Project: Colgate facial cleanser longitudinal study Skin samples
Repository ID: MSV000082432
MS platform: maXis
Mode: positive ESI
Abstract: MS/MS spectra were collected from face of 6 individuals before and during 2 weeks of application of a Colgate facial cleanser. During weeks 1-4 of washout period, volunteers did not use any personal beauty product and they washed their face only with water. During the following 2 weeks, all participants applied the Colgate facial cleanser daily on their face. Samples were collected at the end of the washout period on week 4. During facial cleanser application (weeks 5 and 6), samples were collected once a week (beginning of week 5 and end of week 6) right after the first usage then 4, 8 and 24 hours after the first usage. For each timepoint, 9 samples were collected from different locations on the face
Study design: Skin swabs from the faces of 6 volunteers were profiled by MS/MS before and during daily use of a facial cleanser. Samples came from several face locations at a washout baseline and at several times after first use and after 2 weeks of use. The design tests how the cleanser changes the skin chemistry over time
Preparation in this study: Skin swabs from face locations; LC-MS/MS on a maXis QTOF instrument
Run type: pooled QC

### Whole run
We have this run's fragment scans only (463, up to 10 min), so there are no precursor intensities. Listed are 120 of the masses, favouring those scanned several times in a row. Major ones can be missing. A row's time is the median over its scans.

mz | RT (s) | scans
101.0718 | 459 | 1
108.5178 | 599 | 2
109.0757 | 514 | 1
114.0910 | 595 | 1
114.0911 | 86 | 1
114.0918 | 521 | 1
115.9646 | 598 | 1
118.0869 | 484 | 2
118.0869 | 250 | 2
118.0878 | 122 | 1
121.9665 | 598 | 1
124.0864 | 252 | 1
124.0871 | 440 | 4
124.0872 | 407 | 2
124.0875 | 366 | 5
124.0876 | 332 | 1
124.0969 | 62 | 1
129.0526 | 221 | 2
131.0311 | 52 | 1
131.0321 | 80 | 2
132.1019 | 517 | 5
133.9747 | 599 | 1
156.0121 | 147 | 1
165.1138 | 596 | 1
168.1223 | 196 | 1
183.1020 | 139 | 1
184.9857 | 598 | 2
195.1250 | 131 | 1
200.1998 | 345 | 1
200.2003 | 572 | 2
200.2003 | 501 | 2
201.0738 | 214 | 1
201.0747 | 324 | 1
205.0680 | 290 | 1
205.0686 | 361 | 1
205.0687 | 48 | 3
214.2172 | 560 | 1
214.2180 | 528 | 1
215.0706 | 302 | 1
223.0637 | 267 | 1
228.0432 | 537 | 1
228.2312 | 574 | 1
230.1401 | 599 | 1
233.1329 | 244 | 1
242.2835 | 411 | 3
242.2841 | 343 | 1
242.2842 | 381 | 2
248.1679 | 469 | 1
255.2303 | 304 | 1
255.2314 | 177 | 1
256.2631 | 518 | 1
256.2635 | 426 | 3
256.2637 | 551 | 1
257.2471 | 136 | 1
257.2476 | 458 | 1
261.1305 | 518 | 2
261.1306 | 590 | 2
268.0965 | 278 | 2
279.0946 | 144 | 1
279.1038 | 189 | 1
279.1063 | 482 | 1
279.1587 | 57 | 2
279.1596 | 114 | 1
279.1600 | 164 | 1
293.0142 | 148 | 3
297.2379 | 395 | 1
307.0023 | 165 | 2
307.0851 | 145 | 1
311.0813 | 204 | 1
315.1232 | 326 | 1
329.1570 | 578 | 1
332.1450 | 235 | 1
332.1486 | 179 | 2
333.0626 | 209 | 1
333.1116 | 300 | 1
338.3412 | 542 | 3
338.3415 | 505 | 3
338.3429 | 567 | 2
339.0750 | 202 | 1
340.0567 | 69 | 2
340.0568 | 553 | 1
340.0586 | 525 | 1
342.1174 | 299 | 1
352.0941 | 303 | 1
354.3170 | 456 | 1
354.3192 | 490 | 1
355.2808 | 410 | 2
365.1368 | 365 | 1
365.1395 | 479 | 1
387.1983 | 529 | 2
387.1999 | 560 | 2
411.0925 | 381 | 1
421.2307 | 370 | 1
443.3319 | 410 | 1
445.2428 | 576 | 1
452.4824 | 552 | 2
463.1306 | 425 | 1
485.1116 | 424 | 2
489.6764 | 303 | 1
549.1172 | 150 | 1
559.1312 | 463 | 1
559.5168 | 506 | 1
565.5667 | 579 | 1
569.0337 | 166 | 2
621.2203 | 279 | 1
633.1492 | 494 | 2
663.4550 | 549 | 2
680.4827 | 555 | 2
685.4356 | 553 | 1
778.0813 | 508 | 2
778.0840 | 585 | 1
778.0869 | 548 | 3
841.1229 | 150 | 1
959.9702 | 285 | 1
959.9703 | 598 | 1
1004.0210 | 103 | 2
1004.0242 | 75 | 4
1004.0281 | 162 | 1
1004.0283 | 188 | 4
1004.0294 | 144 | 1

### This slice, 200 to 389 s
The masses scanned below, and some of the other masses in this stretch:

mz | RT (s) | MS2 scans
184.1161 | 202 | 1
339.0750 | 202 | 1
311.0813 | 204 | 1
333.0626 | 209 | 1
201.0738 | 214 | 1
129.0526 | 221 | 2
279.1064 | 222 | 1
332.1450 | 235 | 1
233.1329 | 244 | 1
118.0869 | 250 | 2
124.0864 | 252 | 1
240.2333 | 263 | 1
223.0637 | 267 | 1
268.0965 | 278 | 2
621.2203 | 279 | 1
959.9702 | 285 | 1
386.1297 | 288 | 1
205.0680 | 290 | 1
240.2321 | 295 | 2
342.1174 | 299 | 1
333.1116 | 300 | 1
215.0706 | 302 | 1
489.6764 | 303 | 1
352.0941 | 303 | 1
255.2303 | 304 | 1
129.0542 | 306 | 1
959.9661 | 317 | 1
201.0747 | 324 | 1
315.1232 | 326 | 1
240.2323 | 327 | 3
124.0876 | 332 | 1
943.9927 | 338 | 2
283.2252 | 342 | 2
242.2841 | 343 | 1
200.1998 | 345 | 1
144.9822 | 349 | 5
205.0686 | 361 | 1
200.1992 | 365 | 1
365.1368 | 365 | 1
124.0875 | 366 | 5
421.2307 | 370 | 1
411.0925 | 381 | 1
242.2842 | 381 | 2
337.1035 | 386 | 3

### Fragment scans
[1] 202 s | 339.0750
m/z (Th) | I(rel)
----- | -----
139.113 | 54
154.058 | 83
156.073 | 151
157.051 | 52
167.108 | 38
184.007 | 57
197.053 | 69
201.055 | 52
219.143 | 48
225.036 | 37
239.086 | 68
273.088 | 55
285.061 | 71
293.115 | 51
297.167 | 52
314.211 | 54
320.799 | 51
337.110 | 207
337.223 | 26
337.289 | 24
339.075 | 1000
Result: Tentative composition C13H15N4O5S+.

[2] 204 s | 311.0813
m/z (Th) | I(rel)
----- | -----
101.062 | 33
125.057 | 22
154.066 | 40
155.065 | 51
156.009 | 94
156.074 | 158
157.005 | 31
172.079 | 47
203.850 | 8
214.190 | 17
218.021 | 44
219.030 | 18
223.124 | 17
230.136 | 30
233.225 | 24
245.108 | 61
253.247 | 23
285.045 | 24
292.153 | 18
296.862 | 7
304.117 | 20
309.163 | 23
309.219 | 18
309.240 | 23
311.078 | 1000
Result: Ion formula C12H15N4O4S+; adduct and structure open.

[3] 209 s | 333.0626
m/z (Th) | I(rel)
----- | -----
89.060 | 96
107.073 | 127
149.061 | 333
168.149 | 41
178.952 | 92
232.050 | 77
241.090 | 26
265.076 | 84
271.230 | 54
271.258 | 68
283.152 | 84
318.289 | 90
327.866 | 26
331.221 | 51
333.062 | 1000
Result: Tentatively Sulfadoxine, COc1ncnc(NS(=O)(=O)c2ccc(N)cc2)c1OC (C12H14N4O4S, [M+Na]+). This ion alone may not settle the call.
Assigned peaks:
  89.060 C4H9O2+
  178.952 C4N2NaO3S+
  232.050 C9H11N3NaOS+
  265.076 C11H13N4O2S+ (CHNaO2 lost)
  333.062 precursor

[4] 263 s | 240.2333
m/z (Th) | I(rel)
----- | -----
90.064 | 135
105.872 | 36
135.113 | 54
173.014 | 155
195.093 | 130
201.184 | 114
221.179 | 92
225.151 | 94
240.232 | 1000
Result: Tentative composition C15H30NO+. This scan alone may not settle the call.

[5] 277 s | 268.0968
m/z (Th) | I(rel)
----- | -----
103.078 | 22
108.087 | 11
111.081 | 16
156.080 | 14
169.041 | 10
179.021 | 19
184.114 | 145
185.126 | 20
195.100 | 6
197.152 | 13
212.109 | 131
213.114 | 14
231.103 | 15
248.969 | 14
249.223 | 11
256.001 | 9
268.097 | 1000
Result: Ion formula C16H14NO3+; adduct and structure open. This scan alone may not settle the call.

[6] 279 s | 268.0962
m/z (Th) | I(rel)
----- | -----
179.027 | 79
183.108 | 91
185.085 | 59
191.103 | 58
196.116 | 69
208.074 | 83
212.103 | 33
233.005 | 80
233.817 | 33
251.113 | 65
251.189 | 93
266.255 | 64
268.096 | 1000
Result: Tentative composition C16H14NO3+. This scan alone may not settle the call.

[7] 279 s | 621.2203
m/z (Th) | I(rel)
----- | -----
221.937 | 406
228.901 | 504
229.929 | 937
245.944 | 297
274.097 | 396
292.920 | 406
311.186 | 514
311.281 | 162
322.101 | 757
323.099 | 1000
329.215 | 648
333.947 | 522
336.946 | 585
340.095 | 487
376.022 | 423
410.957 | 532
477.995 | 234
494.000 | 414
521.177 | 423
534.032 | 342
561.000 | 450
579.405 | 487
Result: Tentative composition C34H34N2NaO8+. This scan alone may not settle the call. Some main peaks are unassigned, so the spectrum may be mixed.

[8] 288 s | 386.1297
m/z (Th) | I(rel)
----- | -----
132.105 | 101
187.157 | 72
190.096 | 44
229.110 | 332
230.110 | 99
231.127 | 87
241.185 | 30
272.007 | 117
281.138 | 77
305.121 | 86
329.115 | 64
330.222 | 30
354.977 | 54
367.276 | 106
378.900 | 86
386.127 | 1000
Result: Ion formula C18H20N5O3S+; adduct and structure open. This scan alone may not settle the call.

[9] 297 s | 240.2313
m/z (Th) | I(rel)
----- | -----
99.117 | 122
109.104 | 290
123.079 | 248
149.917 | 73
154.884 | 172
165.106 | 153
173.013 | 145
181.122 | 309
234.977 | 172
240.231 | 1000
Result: Tentative composition C15H30NO+. This scan alone may not settle the call. Some main peaks are unassigned, so the spectrum may be mixed.

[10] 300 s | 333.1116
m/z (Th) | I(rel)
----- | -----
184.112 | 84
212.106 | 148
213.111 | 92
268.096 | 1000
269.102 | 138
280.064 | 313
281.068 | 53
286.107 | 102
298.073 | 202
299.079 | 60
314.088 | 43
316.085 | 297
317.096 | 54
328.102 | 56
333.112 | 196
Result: Losses from the precursor: NH3 to 316.085, H2O + NH3 to 298.073.

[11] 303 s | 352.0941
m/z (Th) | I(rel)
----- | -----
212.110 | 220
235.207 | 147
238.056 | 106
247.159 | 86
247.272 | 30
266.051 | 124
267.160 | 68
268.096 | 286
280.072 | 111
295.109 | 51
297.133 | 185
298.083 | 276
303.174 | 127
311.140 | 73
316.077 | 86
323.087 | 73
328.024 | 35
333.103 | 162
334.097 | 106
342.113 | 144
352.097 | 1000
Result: [M+K]+ of C18H19NO4; a weak lead is Coumarin 314, CCOC(=O)c1cc2cc3c4c(c2oc1=O)CCCN4CCC3 or something close to it.

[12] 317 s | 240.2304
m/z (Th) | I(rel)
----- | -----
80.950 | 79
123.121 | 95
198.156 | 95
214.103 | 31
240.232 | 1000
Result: Tentative composition C15H30NO+. This scan alone may not settle the call.

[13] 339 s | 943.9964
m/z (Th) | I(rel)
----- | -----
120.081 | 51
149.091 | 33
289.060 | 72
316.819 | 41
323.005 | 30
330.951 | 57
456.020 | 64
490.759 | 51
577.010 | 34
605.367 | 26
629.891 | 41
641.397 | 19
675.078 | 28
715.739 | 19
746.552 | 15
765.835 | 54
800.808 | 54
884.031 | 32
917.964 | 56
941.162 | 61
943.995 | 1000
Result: Fragments with one fitting formula: 149.091 C5H13N2O3+, 120.081 C8H10N+.

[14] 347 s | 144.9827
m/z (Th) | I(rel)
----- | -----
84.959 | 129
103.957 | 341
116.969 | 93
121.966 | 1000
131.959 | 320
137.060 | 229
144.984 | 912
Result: Tentative composition C5H2N2NaS+. This scan alone may not settle the call. Some main peaks are unassigned, so the spectrum may be mixed.

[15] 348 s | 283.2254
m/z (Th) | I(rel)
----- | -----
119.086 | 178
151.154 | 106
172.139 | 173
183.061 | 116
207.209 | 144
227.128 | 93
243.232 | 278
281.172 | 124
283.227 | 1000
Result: Tentative composition C17H31O3+. This scan alone may not settle the call.

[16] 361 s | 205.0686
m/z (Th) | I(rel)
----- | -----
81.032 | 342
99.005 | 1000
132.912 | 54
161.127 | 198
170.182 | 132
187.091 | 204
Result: Ion C6H14NaO6+, likely [M+Na]+ of C6H14O6; structure open. This ion alone may not settle the call.
Assigned peaks:
  81.032 C3H6NaO+
  99.005 C2H4NaO3+

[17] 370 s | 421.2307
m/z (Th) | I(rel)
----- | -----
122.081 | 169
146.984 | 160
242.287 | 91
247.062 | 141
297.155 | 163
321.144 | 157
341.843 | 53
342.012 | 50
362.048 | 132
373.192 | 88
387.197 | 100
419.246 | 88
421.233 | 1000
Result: Ion formula C18H39NaO7P+; adduct and structure open. This scan alone may not settle the call.

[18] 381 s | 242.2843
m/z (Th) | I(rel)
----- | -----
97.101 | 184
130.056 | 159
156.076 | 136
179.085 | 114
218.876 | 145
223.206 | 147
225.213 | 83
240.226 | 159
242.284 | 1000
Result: Tentative composition C16H36N+.

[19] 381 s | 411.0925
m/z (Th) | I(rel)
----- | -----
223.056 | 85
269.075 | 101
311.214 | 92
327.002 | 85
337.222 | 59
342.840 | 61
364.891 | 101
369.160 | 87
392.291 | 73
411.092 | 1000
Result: Tentative composition C20H15F3N2NaO3+. This ion alone may not settle the call.

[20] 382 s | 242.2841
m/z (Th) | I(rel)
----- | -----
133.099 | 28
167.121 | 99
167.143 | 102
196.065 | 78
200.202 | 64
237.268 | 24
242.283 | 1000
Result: Tentative composition C16H36N+.

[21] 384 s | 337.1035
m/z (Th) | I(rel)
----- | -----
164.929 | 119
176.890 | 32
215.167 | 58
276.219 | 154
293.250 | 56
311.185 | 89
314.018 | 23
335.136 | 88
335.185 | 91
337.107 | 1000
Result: Tentative composition C18H18NaO5+. This ion alone may not settle the call.

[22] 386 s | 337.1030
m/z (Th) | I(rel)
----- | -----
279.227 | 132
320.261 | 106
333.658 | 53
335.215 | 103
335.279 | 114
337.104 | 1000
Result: Tentative composition C18H18NaO5+. This ion alone may not settle the call.

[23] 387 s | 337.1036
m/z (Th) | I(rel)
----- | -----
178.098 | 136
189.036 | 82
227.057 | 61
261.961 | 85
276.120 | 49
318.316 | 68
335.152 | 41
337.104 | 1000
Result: Tentative composition C18H18NaO5+. This ion alone may not settle the call.

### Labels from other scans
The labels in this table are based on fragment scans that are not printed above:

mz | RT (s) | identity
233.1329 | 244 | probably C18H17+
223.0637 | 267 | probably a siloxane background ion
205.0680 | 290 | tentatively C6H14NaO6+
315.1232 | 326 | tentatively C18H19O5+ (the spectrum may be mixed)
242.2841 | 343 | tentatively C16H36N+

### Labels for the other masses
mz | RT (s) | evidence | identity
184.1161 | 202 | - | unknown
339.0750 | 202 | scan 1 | tentatively C13H15N4O5S+
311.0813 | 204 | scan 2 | probably C12H15N4O4S+
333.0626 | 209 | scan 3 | tentatively Sulfadoxine, C12H14N4O4S [M+Na]+, often an added standard
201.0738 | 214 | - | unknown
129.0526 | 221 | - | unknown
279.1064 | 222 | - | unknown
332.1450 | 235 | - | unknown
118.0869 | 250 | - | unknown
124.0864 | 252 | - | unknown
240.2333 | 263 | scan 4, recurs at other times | tentatively C15H30NO+ (perhaps background, or a peak's tail)
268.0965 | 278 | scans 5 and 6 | probably C16H14NO3+
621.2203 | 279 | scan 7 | tentatively C34H34N2NaO8+ (the spectrum may be mixed)
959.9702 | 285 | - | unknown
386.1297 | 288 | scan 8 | probably C18H20N5O3S+
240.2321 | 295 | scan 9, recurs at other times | tentatively C15H30NO+ (the spectrum may be mixed) (perhaps background, or a peak's tail)
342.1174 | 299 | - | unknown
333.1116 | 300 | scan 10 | unknown
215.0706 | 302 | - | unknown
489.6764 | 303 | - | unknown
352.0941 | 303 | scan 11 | tentatively Coumarin 314 or an isomer, C18H19NO4 [M+K]+, usually a lab contaminant
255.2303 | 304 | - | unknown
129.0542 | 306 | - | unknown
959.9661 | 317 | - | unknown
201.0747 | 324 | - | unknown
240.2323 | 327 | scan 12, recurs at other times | tentatively C15H30NO+ (perhaps background, or a peak's tail)
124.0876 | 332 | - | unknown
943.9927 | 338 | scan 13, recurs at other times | unknown (perhaps background, or a peak's tail)
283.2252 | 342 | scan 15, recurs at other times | tentatively C17H31O3+ (perhaps background, or a peak's tail)
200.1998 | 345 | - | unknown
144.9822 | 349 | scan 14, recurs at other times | tentatively C5H2N2NaS+ (the spectrum may be mixed) (perhaps background, or a peak's tail)
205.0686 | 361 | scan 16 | probably C6H14O6 [M+Na]+
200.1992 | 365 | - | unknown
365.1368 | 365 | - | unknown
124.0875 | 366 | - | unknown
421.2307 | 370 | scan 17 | probably C18H39NaO7P+
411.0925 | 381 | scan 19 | tentatively C20H15F3N2NaO3+
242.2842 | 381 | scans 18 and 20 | tentatively C16H36N+
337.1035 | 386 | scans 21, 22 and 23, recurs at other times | tentatively C18H18NaO5+ (perhaps background, or a peak's tail)